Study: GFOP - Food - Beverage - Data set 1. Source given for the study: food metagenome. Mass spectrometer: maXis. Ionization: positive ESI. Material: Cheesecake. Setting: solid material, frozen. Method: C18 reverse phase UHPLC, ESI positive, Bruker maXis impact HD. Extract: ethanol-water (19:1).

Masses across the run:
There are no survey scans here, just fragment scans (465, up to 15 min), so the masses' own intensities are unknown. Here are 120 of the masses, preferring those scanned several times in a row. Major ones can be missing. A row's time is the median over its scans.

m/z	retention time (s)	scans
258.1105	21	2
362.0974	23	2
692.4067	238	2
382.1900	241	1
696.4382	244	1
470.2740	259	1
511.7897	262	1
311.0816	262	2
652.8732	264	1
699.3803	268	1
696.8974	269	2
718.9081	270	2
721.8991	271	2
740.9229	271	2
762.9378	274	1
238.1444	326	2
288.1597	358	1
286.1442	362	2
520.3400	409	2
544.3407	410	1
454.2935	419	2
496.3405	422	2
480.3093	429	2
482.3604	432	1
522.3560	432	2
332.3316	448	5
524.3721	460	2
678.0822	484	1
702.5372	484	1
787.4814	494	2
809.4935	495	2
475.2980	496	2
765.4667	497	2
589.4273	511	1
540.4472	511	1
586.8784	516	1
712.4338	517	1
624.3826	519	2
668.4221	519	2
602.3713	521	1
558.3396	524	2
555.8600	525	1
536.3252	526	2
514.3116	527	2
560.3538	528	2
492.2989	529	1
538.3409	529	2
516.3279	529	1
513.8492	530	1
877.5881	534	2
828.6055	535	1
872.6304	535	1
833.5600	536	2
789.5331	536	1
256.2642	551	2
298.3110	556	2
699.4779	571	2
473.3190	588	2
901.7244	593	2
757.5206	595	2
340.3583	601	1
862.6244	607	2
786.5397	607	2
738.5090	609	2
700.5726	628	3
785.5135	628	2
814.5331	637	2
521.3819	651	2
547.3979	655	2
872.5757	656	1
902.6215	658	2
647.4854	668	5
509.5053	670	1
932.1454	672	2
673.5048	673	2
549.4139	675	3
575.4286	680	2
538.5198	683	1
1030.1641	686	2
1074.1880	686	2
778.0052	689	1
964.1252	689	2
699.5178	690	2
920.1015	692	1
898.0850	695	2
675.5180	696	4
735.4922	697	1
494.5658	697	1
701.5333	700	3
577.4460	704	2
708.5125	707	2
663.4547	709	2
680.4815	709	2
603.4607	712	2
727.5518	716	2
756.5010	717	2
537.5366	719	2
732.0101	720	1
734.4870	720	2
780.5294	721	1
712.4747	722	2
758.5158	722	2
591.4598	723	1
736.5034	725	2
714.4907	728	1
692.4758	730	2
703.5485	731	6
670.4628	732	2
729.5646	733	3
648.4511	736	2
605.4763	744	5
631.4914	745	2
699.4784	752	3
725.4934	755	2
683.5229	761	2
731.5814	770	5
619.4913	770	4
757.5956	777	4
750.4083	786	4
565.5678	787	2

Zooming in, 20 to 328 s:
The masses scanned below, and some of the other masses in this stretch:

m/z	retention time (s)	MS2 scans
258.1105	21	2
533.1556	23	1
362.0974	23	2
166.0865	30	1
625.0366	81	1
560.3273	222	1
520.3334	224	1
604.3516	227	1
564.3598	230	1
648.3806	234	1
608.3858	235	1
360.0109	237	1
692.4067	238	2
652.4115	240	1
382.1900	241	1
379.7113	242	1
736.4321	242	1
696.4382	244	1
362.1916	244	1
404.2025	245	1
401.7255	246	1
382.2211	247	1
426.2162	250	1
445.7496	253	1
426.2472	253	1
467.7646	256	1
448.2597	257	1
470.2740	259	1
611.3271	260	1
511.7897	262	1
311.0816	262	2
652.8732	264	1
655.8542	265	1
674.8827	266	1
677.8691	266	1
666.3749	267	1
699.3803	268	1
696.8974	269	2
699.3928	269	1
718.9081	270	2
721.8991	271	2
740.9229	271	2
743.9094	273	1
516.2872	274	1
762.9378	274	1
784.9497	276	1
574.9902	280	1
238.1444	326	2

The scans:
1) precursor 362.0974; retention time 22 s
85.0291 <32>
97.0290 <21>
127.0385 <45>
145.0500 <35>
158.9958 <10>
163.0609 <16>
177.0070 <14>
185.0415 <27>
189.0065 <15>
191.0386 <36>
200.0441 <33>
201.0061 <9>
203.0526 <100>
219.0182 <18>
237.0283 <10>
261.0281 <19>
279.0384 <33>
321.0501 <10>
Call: Losses from the precursor: C6H10O5 to 200.0441. By mass alone: 145.0500 C6H9O4+, 97.0290 C5H5O2+.

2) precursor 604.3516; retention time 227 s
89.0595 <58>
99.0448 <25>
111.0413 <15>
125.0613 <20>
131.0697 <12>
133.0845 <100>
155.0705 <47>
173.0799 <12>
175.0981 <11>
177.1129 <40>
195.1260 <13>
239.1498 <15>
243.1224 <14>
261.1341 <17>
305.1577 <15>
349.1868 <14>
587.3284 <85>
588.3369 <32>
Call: Ion C26H54NO14+, likely [M+NH4]+ of C26H50O14; structure open.
Annotated peaks:
- 587.3284 = C26H51O14+ (loss of NH3)
- 261.1341 = C12H21O6+
- 243.1224 = C12H19O5+
- 239.1498 = C10H23O6+
- 195.1260 = C11H17NO2+•
- 177.1129 = C8H17O4+
- 155.0705 = C8H11O3+
- 131.0697 = C6H11O3+
- 99.0448 = C5H7O2+
- 89.0595 = C4H9O2+

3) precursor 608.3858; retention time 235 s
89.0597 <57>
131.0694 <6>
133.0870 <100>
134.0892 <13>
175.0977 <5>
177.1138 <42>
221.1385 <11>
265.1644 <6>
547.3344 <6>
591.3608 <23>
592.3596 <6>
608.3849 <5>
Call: Tentatively HO-PEG13-OH, OCCOCCOCCOCCOCCOCCOCCOCCOCCOCCOCCOCCOCCO (C26H54O14, [M+NH4]+). A better scan would help confirm this.
Candidates for C26H54O14 [M+NH4]+, with the chance of each:
- 52% HO-PEG13-OH, OCCOCCOCCOCCOCCOCCOCCOCCOCCOCCOCCOCCOCCO
- 48% not listed
Annotated peaks:
- 608.3849 = C26H58NO14+ (precursor)
- 591.3608 = C26H55O14+ (loss of NH3)
- 547.3344 = C24H51O13+ (loss of C2H7NO)
- 265.1644 = C12H25O6+
- 221.1385 = C10H21O5+
- 175.0977 = C8H15O4+
- 133.0870 = C6H13O3+
- 89.0597 = C4H9O2+

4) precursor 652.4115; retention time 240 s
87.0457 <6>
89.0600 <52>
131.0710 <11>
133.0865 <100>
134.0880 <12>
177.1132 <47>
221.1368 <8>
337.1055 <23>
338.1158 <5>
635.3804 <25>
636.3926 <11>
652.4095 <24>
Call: [M+NH4]+ of C28H58O15, probably HO-PEG14-OH, OCCOCCOCCOCCOCCOCCOCCOCCOCCOCCOCCOCCOCCOCCO.
Candidates for C28H58O15 [M+NH4]+, with the chance of each:
- 85% HO-PEG14-OH, OCCOCCOCCOCCOCCOCCOCCOCCOCCOCCOCCOCCOCCOCCO
- 15% not listed
Annotated peaks:
- 652.4095 = C28H62NO15+ (precursor)
- 177.1132 = C8H17O4+ from *CCOCCOCCOCCO
- 133.0865 = C6H13O3+ from *CCOCCOCCO
- 131.0710 = C6H11O3+
- 89.0600 = C4H9O2+ from *CCOCCO

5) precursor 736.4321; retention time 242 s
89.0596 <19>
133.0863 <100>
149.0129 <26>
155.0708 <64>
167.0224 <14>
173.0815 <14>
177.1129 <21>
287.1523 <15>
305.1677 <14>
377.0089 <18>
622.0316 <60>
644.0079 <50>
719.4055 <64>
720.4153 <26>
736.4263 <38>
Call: Losses from the precursor: NH3 to 719.4055. By mass alone: 173.0815 C8H13O4+, 155.0708 C8H11O3+, 133.0863 C6H13O3+, 89.0596 C4H9O2+. Possible markers: 133.0863 (polyethylene glycol unit), 89.0596 (polyethylene glycol unit).

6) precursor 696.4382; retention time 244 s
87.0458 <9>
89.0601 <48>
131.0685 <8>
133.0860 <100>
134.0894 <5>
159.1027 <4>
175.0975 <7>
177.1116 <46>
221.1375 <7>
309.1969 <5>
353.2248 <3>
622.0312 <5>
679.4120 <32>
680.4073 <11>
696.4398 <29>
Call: [M+NH4]+ of C30H62O16, probably HO-PEG15-OH, OCCOCCOCCOCCOCCOCCOCCOCCOCCOCCOCCOCCOCCOCCOCCO.
Candidates for C30H62O16 [M+NH4]+, with the chance of each:
- 76% HO-PEG15-OH, OCCOCCOCCOCCOCCOCCOCCOCCOCCOCCOCCOCCOCCOCCOCCO
- 24% not listed
Annotated peaks:
- 696.4398 = C30H66NO16+ (precursor)
- 680.4073 = C29H62NO16+ (loss of CH4)
- 679.4120 = C30H63O16+ (loss of NH3)
- 177.1116 = C8H17O4+ from *CCOCCOCCOCCO
- 175.0975 = C8H15O4+
- 133.0860 = C6H13O3+ from *CCOCCOCCO
- 89.0601 = C4H9O2+ from *CCOCCO

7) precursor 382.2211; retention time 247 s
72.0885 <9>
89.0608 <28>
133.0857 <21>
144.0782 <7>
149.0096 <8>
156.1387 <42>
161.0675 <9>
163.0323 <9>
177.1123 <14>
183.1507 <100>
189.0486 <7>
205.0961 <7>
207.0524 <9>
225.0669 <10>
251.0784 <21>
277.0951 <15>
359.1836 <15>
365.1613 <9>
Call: By mass alone: 156.1387 C9H18NO+, 133.0857 C6H13O3+. Possible markers: 133.0857 (polyethylene glycol unit).

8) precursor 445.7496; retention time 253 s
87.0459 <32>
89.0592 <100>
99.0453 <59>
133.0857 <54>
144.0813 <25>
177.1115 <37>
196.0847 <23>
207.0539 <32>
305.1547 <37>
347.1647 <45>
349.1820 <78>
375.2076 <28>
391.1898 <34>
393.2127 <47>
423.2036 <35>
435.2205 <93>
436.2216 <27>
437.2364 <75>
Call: By mass alone: 144.0813 C10H10N+, 133.0857 C6H13O3+. Possible markers: 133.0857 (polyethylene glycol unit).

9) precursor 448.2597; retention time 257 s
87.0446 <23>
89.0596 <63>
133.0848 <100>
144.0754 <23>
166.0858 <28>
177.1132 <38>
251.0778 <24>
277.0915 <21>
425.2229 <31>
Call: By mass alone: 89.0596 C4H9O2+, 87.0446 C4H7O2+. Possible markers: 89.0596 (polyethylene glycol unit).

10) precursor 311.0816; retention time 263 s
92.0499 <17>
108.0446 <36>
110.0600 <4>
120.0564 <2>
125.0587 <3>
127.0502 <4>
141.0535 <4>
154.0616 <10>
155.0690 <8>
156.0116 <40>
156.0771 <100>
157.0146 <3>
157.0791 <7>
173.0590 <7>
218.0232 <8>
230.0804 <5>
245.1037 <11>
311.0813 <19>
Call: [M+H]+ of C12H14N4O4S, probably Sulfadimethoxine, COc1cc(NS(=O)(=O)c2ccc(N)cc2)nc(OC)n1.
Candidates for C12H14N4O4S [M+H]+, with the chance of each:
- 79% Sulfadimethoxine, COc1cc(NS(=O)(=O)c2ccc(N)cc2)nc(OC)n1
- 9% sulphamoprine, COc1cc(OC)nc(NS(=O)(=O)c2ccc(N)cc2)n1
- 5% Sulfadoxine, COc1ncnc(NS(=O)(=O)c2ccc(N)cc2)c1OC
- 7% not listed
Annotated peaks:
- 311.0813 = C12H15N4O4S+ (precursor)
- 245.1037 = C12H13N4O2+ (loss of H2O2S)
- 218.0232 = C6H8N3O4S+ from *S(=O)(=O)Nc1cc(OC)nc(OC)n1
- 156.0771 = C6H10N3O2+ from *Nc1cc(OC)nc(OC)n1
- 156.0116 = C6H6NO2S+ from *S(=O)(=O)c1ccc(N)cc1
- 154.0616 = C6H8N3O2+ from *Nc1cc(OC)nc(OC)n1
- 108.0446 = C6H6NO+
- 92.0499 = C6H6N+ from *c1ccc(N)cc1

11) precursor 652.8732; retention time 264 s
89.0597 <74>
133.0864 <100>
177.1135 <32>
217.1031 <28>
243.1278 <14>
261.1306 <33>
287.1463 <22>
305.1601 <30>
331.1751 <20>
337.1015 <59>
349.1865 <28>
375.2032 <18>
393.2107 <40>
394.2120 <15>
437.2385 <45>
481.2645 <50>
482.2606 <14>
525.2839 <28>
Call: By mass alone: 133.0864 C6H13O3+, 89.0597 C4H9O2+. Possible markers: 133.0864 (polyethylene glycol unit), 89.0597 (polyethylene glycol unit).

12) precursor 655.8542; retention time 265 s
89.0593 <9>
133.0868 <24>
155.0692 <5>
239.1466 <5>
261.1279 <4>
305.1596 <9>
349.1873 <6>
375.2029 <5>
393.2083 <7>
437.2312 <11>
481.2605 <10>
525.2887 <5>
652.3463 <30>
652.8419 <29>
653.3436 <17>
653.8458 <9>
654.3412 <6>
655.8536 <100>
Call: By mass alone: 89.0593 C4H9O2+. Possible markers: 89.0593 (polyethylene glycol unit).

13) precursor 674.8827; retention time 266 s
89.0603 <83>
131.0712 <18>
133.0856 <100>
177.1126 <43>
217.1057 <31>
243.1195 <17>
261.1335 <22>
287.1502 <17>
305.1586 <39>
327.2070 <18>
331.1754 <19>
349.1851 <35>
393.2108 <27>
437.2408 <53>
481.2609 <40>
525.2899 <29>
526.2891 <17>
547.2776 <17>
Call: By mass alone: 133.0856 C6H13O3+, 89.0603 C4H9O2+. Possible markers: 133.0856 (polyethylene glycol unit), 89.0603 (polyethylene glycol unit).

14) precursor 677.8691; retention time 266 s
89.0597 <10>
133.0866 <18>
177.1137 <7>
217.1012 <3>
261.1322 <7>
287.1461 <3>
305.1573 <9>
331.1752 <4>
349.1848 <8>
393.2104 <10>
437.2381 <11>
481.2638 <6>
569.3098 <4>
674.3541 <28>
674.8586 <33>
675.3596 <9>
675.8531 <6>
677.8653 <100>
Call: By mass alone: 133.0866 C6H13O3+, 89.0597 C4H9O2+. Possible markers: 133.0866 (polyethylene glycol unit), 89.0597 (polyethylene glycol unit).

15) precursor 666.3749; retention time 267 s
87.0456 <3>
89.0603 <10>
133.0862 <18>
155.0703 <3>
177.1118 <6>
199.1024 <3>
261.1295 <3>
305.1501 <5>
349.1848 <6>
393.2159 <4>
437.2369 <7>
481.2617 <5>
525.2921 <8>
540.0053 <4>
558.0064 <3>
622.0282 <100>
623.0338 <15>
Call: By mass alone: 133.0862 C6H13O3+, 89.0603 C4H9O2+. Possible markers: 133.0862 (polyethylene glycol unit).

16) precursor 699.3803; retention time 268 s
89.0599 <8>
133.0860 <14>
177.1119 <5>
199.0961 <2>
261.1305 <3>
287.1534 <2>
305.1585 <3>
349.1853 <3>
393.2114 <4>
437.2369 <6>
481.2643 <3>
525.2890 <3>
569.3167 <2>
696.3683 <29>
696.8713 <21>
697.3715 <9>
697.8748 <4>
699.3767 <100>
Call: By mass alone: 133.0860 C6H13O3+, 89.0599 C4H9O2+. Possible markers: 133.0860 (polyethylene glycol unit), 89.0599 (polyethylene glycol unit).

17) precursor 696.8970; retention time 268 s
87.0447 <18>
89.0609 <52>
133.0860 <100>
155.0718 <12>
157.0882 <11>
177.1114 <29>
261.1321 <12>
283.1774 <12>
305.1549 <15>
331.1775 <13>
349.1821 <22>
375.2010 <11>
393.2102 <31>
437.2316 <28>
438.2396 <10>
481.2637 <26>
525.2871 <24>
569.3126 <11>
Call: By mass alone: 133.0860 C6H13O3+, 87.0447 C4H7O2+. Possible markers: 133.0860 (polyethylene glycol unit).

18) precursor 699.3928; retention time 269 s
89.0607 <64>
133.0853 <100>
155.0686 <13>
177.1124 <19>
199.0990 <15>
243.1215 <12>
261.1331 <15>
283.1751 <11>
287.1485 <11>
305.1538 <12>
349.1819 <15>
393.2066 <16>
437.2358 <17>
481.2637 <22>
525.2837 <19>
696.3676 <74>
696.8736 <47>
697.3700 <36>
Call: Unassigned.

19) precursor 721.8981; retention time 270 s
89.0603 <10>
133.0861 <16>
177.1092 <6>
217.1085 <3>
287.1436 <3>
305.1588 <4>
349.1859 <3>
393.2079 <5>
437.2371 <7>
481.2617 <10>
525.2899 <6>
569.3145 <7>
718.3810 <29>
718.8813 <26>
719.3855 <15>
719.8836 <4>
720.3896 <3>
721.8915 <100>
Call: By mass alone: 133.0861 C6H13O3+, 89.0603 C4H9O2+. Possible markers: 133.0861 (polyethylene glycol unit), 89.0603 (polyethylene glycol unit).

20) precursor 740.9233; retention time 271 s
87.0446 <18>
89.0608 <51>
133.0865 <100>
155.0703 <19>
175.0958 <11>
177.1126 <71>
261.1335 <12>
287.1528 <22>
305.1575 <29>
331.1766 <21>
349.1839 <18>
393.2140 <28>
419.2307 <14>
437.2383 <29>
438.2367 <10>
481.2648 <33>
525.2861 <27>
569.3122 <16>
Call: By mass alone: 155.0703 C8H11O3+, 133.0865 C6H13O3+, 87.0446 C4H7O2+. Possible markers: 133.0865 (polyethylene glycol unit).

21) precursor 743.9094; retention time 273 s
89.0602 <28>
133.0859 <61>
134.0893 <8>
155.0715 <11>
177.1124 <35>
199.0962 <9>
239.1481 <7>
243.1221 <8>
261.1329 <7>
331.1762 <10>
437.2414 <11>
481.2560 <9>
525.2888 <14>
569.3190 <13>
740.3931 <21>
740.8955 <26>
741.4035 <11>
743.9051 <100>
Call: By mass alone: 133.0859 C6H13O3+, 89.0602 C4H9O2+. Possible markers: 133.0859 (polyethylene glycol unit), 89.0602 (polyethylene glycol unit).

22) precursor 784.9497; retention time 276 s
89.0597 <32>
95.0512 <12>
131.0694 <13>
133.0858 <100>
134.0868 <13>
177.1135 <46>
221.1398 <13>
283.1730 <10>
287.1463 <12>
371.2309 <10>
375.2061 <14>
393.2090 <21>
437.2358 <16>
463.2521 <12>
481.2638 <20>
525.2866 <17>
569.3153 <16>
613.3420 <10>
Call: By mass alone: 133.0858 C6H13O3+, 89.0597 C4H9O2+. Possible markers: 133.0858 (polyethylene glycol unit), 89.0597 (polyethylene glycol unit).

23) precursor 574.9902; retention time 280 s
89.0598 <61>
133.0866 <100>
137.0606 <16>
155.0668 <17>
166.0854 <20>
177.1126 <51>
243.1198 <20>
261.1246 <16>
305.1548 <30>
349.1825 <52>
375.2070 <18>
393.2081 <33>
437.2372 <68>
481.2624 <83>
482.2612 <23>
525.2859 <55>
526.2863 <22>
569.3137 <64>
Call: By mass alone: 133.0866 C6H13O3+, 89.0598 C4H9O2+. Possible markers: 133.0866 (polyethylene glycol unit), 89.0598 (polyethylene glycol unit).

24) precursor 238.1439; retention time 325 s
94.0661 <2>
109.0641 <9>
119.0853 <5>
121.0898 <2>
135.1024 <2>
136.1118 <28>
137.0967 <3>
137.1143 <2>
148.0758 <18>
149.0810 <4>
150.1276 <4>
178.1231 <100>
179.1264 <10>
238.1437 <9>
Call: Ion C13H20NO3+, likely [M+H]+ of C13H19NO3; structure open.
Annotated peaks:
- 238.1437 = C13H20NO3+ (precursor)
- 178.1231 = C11H16NO+ (loss of C2H4O2)
- 148.0758 = C9H10NO+ (loss of C4H10O2)
- 136.1118 = C9H14N+
- 119.0853 = C9H11+
- 109.0641 = C7H9O+

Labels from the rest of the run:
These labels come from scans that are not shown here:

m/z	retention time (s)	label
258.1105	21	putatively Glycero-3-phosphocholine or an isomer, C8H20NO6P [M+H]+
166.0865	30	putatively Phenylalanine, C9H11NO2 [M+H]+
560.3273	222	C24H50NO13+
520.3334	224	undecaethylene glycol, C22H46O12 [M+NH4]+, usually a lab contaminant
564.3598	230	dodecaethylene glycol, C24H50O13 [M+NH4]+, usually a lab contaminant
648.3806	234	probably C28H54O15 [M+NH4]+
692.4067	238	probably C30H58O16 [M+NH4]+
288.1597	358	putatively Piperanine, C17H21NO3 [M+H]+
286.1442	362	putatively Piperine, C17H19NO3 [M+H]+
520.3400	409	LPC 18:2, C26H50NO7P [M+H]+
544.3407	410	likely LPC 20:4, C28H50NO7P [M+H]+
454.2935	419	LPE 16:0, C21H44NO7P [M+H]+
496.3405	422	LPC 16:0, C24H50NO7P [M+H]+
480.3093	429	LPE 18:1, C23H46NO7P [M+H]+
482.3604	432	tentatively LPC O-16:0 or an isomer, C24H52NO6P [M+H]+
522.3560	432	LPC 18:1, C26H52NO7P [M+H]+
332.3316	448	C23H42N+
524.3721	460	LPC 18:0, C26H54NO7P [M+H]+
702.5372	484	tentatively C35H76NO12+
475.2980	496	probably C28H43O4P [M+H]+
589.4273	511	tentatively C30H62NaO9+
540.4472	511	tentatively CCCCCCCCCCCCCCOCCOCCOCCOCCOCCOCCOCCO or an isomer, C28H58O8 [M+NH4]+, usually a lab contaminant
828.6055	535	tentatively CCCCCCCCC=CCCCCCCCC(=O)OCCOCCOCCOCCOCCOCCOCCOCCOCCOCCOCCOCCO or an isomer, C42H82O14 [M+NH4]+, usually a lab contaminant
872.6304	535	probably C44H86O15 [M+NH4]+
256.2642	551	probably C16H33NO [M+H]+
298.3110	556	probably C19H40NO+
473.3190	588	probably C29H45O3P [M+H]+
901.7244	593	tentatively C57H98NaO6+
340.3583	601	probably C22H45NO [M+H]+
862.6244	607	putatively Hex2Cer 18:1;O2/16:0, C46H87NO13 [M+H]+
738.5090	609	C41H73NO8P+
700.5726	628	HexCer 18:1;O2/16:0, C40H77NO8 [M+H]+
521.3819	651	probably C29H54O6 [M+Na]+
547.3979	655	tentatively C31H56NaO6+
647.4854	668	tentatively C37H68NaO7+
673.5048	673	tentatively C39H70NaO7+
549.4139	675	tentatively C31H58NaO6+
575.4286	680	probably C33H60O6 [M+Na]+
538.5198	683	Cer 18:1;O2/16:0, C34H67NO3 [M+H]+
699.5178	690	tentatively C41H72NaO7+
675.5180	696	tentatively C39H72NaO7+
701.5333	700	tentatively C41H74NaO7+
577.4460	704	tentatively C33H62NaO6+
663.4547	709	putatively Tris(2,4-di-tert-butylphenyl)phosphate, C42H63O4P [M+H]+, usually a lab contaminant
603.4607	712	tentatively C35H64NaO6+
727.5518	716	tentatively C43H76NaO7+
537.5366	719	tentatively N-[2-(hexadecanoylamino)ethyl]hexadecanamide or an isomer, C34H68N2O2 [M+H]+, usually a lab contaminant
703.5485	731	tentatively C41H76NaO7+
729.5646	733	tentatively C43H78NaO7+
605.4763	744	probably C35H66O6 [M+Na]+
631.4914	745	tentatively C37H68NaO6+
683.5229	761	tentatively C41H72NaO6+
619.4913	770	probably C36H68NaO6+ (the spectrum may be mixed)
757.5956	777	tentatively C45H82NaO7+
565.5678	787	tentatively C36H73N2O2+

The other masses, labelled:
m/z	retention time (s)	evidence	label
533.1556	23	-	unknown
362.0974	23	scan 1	unknown
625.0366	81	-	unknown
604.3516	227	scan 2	probably C26H50O14 [M+NH4]+
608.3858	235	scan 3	tentatively HO-PEG13-OH, C26H54O14 [M+NH4]+, usually a lab contaminant
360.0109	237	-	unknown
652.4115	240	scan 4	likely HO-PEG14-OH, C28H58O15 [M+NH4]+, usually a lab contaminant
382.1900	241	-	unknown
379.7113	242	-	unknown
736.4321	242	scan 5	unknown
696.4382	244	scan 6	likely HO-PEG15-OH, C30H62O16 [M+NH4]+, usually a lab contaminant
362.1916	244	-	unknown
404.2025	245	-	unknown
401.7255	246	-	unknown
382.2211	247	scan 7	unknown
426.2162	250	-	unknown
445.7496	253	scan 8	unknown
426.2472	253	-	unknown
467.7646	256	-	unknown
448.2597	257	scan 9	unknown
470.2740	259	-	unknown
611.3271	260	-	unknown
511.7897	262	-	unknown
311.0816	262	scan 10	likely Sulfadimethoxine, C12H14N4O4S [M+H]+, often an added standard
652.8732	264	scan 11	unknown
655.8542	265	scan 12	unknown
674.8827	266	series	probably a PEG-type polymer or detergent, in a series 44.026 Da apart in neutral mass
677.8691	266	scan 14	unknown
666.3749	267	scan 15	unknown
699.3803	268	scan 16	unknown
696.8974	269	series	probably a PEG-type polymer or detergent, in a series 44.026 Da apart in neutral mass
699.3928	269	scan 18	unknown
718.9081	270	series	probably a PEG-type polymer or detergent, in a series 44.026 Da apart in neutral mass
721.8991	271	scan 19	unknown
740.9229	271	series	probably a PEG-type polymer or detergent, in a series 44.026 Da apart in neutral mass
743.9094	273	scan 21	unknown
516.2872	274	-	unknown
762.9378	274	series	probably a PEG-type polymer or detergent, in a series 44.026 Da apart in neutral mass
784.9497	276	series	probably a PEG-type polymer or detergent, in a series 44.026 Da apart in neutral mass
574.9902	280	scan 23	unknown
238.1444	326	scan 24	probably C13H19NO3 [M+H]+
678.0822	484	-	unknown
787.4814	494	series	probably a PEG-type polymer or detergent, in a series 44.026 Da apart in neutral mass
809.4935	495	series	probably a PEG-type polymer or detergent, in a series 44.026 Da apart in neutral mass
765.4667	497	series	probably a PEG-type polymer or detergent, in a series 44.026 Da apart in neutral mass
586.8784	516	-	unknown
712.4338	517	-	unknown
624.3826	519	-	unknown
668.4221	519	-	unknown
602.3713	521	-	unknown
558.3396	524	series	probably a PEG-type polymer or detergent, in a series 44.026 Da apart in neutral mass
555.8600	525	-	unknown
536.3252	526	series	probably a PEG-type polymer or detergent, in a series 44.026 Da apart in neutral mass
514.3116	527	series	probably a PEG-type polymer or detergent, in a series 44.026 Da apart in neutral mass
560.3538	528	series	probably a PEG-type polymer or detergent, in a series 44.026 Da apart in neutral mass
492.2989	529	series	probably a PEG-type polymer or detergent, in a series 44.026 Da apart in neutral mass
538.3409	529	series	probably a PEG-type polymer or detergent, in a series 44.026 Da apart in neutral mass
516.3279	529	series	probably a PEG-type polymer or detergent, in a series 44.026 Da apart in neutral mass
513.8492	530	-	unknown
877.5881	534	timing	probably [M+Na]+ of the molecule that gives 872.6304 (C44H86O15)
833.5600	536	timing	probably [M+Na]+ of the molecule that gives 828.6055 (C42H82O14), usually a lab contaminant
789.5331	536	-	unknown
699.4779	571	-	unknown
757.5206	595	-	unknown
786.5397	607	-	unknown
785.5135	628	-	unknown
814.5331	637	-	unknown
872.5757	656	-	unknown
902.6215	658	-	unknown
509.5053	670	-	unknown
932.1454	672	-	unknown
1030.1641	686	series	probably a PEG-type polymer or detergent, in a series 44.026 Da apart in neutral mass
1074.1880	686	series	probably a PEG-type polymer or detergent, in a series 44.026 Da apart in neutral mass
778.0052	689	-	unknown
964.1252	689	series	probably a PEG-type polymer or detergent, in a series 44.026 Da apart in neutral mass
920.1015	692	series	probably a PEG-type polymer or detergent, in a series 44.026 Da apart in neutral mass
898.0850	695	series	probably a PEG-type polymer or detergent, in a series 44.026 Da apart in neutral mass
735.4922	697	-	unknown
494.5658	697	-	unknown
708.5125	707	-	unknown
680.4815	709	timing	probably [M+NH4]+ of the molecule that gives 663.4547 (putatively Tris(2,4-di-tert-butylphenyl)phosphate), usually a lab contaminant
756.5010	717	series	probably a PEG-type polymer or detergent, in a series 44.026 Da apart in neutral mass
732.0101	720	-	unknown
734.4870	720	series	probably a PEG-type polymer or detergent, in a series 44.026 Da apart in neutral mass
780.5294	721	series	probably a PEG-type polymer or detergent, in a series 44.026 Da apart in neutral mass
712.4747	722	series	probably a PEG-type polymer or detergent, in a series 44.026 Da apart in neutral mass
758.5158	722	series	probably a PEG-type polymer or detergent, in a series 44.026 Da apart in neutral mass
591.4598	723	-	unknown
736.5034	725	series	probably a PEG-type polymer or detergent, in a series 44.026 Da apart in neutral mass
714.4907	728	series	probably a PEG-type polymer or detergent, in a series 44.026 Da apart in neutral mass
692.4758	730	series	probably a PEG-type polymer or detergent, in a series 44.026 Da apart in neutral mass
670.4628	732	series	probably a PEG-type polymer or detergent, in a series 44.026 Da apart in neutral mass
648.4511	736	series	probably a PEG-type polymer or detergent, in a series 44.026 Da apart in neutral mass
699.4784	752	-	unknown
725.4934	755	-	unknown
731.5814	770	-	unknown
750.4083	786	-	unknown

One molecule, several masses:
- At 535 s, 2 masses probably come from one molecule, tentatively CCCCCCCCC=CCCCCCCCC(=O)OCCOCCOCCOCCOCCOCCOCCOCCOCCOCCOCCOCCO or an isomer (C42H82O14), usually a lab contaminant: 828.6055 [M+NH4]+ and 833.5600 [M+Na]+.
- At 535 s, 2 masses probably come from one molecule, C44H86O15: 872.6304 [M+NH4]+ and 877.5881 [M+Na]+.
- At 709 s, 2 masses probably come from one molecule, putatively Tris(2,4-di-tert-butylphenyl)phosphate (C42H63O4P), usually a lab contaminant: 663.4547 [M+H]+ and 680.4815 [M+NH4]+.